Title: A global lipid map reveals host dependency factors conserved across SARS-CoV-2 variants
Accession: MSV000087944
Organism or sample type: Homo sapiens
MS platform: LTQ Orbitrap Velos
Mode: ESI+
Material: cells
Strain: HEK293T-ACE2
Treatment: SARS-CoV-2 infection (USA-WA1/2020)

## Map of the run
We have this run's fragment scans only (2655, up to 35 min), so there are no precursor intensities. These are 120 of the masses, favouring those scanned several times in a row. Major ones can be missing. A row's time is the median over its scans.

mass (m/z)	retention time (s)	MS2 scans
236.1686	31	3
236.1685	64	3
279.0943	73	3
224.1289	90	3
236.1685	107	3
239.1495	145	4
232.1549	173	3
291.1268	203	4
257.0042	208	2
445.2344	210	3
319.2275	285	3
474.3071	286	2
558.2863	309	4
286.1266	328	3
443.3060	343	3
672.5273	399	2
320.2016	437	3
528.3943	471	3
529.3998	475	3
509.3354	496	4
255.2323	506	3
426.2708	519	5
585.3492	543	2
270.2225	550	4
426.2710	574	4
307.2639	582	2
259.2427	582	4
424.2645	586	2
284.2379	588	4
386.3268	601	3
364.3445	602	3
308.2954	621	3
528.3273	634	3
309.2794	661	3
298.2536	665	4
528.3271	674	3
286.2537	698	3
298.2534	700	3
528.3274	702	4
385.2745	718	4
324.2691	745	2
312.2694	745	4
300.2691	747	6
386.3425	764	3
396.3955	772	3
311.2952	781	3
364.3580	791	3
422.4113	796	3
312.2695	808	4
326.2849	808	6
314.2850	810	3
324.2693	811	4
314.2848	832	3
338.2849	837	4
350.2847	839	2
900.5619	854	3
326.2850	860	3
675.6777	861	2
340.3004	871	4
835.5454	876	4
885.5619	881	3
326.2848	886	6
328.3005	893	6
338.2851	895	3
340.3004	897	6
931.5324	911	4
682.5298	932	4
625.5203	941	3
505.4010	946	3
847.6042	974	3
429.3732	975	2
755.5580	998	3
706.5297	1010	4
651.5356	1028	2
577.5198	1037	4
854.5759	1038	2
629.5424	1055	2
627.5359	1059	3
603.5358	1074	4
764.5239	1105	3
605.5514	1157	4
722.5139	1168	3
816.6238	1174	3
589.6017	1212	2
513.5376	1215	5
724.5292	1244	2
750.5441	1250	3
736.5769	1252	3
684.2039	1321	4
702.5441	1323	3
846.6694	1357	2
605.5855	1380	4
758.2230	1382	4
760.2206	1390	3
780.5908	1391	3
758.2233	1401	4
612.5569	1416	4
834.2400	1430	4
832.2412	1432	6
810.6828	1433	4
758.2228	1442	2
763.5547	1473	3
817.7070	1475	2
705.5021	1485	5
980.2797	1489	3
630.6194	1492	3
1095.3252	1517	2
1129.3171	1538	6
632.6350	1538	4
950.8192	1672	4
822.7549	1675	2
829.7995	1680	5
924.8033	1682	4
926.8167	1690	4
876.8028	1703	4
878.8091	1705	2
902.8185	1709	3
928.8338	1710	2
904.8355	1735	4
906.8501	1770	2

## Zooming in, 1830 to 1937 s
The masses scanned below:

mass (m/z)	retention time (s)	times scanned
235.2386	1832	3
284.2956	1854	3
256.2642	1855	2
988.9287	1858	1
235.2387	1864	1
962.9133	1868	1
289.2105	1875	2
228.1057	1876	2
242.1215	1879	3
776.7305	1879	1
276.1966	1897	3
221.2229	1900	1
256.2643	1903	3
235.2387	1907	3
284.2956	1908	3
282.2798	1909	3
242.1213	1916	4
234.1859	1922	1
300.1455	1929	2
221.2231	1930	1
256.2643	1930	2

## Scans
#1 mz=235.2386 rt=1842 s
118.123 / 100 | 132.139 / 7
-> Ion formula probably C12H31N2O2+. (p = 0.81).
Peaks:
  118.123 C6H16NO+ (loss of C6H15NO)
  132.139 C7H18NO+ (loss of C5H13NO)

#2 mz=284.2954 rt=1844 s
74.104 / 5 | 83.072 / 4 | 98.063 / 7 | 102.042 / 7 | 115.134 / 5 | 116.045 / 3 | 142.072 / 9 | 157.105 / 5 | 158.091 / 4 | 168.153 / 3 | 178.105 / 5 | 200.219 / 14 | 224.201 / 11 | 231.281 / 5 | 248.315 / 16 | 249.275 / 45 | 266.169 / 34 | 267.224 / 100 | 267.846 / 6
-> Ion formula probably C18H38NO+. Much of the strong signal is not assigned to this ion.

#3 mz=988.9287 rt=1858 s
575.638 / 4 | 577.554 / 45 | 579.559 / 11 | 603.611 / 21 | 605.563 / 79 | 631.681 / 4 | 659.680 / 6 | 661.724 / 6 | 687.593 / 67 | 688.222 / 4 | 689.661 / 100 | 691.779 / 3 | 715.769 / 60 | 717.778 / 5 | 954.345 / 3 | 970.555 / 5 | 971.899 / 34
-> Ion formula probably C63H122NO6+.

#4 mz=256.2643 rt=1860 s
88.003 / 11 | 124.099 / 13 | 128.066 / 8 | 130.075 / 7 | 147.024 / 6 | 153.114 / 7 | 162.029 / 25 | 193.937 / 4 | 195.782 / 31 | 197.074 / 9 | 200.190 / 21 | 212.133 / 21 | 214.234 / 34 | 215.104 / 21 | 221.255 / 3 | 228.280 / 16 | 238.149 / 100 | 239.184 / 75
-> Ion formula probably C16H34NO+. A better scan would help confirm this. Much of the strong signal is not assigned to this ion.

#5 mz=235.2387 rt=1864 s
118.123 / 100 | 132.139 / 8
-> Ion formula probably C12H31N2O2+. (p = 0.86).
Peaks:
  118.123 C6H16NO+ (loss of C6H15NO)
  132.139 C7H18NO+ (loss of C5H13NO)

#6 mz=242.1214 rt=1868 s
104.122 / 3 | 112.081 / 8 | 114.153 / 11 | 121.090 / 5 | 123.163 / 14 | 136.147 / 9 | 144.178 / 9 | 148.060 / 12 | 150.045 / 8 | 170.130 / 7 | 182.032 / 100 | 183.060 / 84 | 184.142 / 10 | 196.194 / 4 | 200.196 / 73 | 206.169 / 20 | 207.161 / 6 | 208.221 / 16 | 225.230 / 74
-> Ion formula probably C12H20NO2S+. A better scan would help confirm this. Much of the strong signal is not assigned to this ion.

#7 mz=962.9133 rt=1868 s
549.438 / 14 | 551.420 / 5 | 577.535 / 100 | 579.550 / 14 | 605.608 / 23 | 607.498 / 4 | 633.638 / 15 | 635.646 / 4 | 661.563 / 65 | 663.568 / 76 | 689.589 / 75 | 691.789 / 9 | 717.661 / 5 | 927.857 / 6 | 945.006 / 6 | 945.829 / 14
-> Ion formula probably C61H120NO6+. Much of the strong signal is not assigned to this ion.

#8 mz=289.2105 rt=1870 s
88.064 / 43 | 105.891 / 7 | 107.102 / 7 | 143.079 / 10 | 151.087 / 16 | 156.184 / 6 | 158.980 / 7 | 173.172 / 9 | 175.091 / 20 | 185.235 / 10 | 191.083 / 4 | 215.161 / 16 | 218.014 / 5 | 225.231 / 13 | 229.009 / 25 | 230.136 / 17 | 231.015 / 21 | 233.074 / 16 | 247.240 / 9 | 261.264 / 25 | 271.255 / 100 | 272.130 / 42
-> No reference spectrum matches. No formula scored well. Precursor loses C3H9N to 230.136.

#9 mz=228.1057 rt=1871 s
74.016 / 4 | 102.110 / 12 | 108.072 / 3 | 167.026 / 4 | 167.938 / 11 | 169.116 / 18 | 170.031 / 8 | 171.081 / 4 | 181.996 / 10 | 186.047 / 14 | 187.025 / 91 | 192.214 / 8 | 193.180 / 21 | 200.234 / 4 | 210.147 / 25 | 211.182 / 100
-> Ion formula probably C11H18NO2S+. A better scan would help confirm this. Much of the strong signal is not assigned to this ion.

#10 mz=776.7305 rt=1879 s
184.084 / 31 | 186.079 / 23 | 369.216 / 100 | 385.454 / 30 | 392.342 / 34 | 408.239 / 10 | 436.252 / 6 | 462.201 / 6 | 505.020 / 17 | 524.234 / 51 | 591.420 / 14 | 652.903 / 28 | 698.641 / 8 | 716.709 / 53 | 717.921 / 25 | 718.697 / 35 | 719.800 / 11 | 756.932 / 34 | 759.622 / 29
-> Ion formula probably C53H94NO2+. A better scan would help confirm this.

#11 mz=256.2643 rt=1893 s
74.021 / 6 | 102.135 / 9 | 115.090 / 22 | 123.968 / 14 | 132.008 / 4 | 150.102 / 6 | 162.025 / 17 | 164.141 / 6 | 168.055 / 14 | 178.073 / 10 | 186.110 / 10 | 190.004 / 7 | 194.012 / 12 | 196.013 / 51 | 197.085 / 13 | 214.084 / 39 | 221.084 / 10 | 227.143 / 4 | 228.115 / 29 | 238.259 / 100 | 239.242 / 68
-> Ion formula probably C16H34NO+. A better scan would help confirm this. Much of the strong signal is not assigned to this ion.

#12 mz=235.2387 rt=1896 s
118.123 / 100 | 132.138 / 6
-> Composition C12H31N2O2+; not identified further. A better scan would help confirm this. (p = 0.95).
Peaks:
  118.123 C6H16NO+ (loss of C6H15NO)
  132.138 C7H18NO+ (loss of C5H13NO)

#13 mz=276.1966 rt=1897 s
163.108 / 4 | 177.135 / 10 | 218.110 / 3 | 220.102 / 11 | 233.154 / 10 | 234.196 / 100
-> Composition C17H26NO2+; not identified further. A better scan would help confirm this.

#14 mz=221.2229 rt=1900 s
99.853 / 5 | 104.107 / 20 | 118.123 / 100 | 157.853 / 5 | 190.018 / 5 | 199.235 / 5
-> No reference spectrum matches. No formula scored well. By mass alone: 118.123 C6H16NO+, 104.107 C5H14NO+.

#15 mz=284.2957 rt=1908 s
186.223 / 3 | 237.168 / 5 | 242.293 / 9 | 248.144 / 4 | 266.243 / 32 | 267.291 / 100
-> Ion formula probably C18H38NO+.

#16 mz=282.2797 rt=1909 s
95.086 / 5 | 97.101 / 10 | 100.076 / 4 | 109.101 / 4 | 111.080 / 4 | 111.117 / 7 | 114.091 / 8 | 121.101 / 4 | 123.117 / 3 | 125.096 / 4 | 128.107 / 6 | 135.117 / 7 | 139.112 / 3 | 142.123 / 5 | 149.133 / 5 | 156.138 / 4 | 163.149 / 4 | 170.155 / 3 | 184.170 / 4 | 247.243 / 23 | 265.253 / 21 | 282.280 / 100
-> Tentatively the lipid FA 18:1 amide (C18H35NO, [M+H]+). (p = 0.61).
Peaks:
  95.086 C7H11+ (loss of C11H25NO)
  97.101 C7H13+ (loss of C11H23NO)
  100.076 C5H10NO+ (loss of C13H26)
  109.101 C8H13+ (loss of C10H23NO)
  111.080 C7H11O+ (loss of C11H25N)
  111.117 C8H15+ (loss of C10H21NO)
  114.091 C6H12NO+ (loss of C12H24)
  121.101 C9H13+
  123.117 C9H15+ (loss of C9H21NO)
  125.096 C8H13O+ (loss of C10H23N)
  128.107 C7H14NO+ (loss of C11H22)
  135.117 C10H15+
  139.112 C9H15O+ (loss of C9H21N)
  142.123 C8H16NO+ (loss of C10H20)
  149.133 C11H17+
  156.138 C9H18NO+ (loss of C9H18)
  170.155 C10H20NO+ (loss of C8H16)
  184.170 C11H22NO+ (loss of C7H14)
  247.243 C18H31+ (loss of H2O + NH3)
  265.253 C18H33O+ (loss of NH3)
  282.280 C18H36NO+ precursor

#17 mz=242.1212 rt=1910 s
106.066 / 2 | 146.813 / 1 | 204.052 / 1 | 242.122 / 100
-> C12H20NO2S+; most likely C12H19NO2S as [M+H]+. No structure assigned. A better scan would help confirm this. (p = 0.76).
Peaks:
  106.066 C7H8N+ (loss of C5H12O2S)
  242.122 C12H20NO2S+ precursor

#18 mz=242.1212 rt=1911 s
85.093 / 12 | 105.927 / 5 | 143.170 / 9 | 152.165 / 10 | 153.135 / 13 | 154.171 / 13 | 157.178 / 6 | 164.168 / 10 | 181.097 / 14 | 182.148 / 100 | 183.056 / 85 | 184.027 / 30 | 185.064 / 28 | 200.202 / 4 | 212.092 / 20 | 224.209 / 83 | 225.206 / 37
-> Ion formula probably C12H20NO2S+. A better scan would help confirm this. Much of the strong signal is not assigned to this ion.

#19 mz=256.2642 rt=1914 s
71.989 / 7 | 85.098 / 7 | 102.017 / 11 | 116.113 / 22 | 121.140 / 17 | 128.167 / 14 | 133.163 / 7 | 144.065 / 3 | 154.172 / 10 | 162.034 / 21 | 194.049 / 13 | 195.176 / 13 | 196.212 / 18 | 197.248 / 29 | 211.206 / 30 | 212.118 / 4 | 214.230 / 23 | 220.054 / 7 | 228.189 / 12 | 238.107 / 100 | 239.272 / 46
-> Ion formula probably C16H34NO+. A better scan would help confirm this. Much of the strong signal is not assigned to this ion.

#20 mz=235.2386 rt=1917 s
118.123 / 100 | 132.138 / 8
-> Composition C12H31N2O2+; not identified further. A better scan would help confirm this. (p = 0.95).
Peaks:
  118.123 C6H16NO+ (loss of C6H15NO)
  132.138 C7H18NO+ (loss of C5H13NO)

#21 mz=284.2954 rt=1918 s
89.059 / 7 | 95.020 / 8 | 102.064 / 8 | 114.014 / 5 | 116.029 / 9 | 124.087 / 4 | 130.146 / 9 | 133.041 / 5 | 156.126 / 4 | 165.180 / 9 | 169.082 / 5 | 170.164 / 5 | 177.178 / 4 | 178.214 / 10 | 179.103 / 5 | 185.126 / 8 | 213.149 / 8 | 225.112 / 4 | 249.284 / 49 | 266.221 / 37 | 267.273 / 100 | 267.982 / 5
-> Ion formula probably C18H38NO+.

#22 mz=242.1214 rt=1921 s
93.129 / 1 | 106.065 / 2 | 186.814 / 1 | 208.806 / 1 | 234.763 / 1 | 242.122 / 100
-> Ion formula probably C12H20NO2S+.

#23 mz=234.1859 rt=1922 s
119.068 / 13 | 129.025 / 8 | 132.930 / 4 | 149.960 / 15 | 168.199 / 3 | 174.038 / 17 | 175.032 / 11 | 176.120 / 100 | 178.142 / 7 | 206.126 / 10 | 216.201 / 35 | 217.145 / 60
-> Ion formula probably C15H24NO+.

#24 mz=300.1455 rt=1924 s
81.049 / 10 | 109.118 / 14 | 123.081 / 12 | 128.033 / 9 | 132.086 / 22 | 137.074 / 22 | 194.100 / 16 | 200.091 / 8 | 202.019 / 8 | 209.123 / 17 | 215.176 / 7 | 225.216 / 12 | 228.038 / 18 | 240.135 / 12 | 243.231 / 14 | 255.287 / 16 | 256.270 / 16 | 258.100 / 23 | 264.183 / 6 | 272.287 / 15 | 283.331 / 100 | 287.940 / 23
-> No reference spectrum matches. No formula scored well. Precursor loses C3H6 to 258.100. By mass alone: 123.081 C8H11O+.

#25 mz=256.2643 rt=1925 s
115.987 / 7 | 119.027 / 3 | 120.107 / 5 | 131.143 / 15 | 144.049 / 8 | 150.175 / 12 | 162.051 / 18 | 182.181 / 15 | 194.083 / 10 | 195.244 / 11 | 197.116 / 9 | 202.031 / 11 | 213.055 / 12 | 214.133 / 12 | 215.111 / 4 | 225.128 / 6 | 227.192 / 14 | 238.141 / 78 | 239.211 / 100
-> Ion formula probably C16H34NO+. A better scan would help confirm this. Much of the strong signal is not assigned to this ion.

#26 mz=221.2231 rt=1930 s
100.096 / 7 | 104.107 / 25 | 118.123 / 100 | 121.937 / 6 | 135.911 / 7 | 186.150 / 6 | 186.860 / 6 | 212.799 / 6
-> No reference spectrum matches. No formula scored well. By mass alone: 118.123 C6H16NO+, 104.107 C5H14NO+.

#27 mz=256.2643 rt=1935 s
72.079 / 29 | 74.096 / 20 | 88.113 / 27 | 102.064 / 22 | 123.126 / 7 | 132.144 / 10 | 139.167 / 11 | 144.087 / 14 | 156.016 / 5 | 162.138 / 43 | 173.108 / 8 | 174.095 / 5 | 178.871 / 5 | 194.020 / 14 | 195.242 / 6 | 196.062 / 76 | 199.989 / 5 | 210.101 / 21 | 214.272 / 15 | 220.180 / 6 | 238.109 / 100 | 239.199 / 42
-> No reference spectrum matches. No formula scored well. By mass alone: 74.096 C4H12N+.

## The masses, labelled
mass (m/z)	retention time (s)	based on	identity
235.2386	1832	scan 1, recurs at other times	tentatively C12H31N2O2+ (perhaps background, or a peak's tail)
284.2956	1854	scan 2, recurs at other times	tentatively C18H38NO+ (the spectrum may be mixed) (perhaps background, or a peak's tail)
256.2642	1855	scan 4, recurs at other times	tentatively C16H34NO+ (the spectrum may be mixed) (perhaps background, or a peak's tail)
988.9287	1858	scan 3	tentatively C63H122NO6+
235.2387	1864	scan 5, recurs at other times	tentatively C12H31N2O2+ (perhaps background, or a peak's tail)
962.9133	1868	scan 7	tentatively C61H120NO6+ (the spectrum may be mixed)
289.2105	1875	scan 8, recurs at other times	unknown (perhaps background, or a peak's tail)
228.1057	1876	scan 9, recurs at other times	tentatively C11H18NO2S+ (the spectrum may be mixed) (perhaps background, or a peak's tail)
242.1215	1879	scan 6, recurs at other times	tentatively C12H20NO2S+ (the spectrum may be mixed) (perhaps background, or a peak's tail)
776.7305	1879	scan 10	tentatively C53H94NO2+
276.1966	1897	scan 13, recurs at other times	probably C17H26NO2+ (perhaps background, or a peak's tail)
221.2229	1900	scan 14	unknown
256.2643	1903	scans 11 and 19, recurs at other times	tentatively C16H34NO+ (the spectrum may be mixed) (perhaps background, or a peak's tail)
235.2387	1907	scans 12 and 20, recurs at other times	probably C12H31N2O2+ (perhaps background, or a peak's tail)
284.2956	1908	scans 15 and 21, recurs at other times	tentatively C18H38NO+ (perhaps background, or a peak's tail)
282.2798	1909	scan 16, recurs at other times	tentatively FA 18:1 amide, C18H35NO [M+H]+, usually a lab contaminant (perhaps background, or a peak's tail)
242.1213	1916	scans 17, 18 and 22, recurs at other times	probably C12H19NO2S [M+H]+ (perhaps background, or a peak's tail)
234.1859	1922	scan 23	tentatively C15H24NO+
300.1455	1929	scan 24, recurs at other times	unknown (perhaps background, or a peak's tail)
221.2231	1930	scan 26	unknown
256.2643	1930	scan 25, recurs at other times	tentatively C16H34NO+ (the spectrum may be mixed) (perhaps background, or a peak's tail)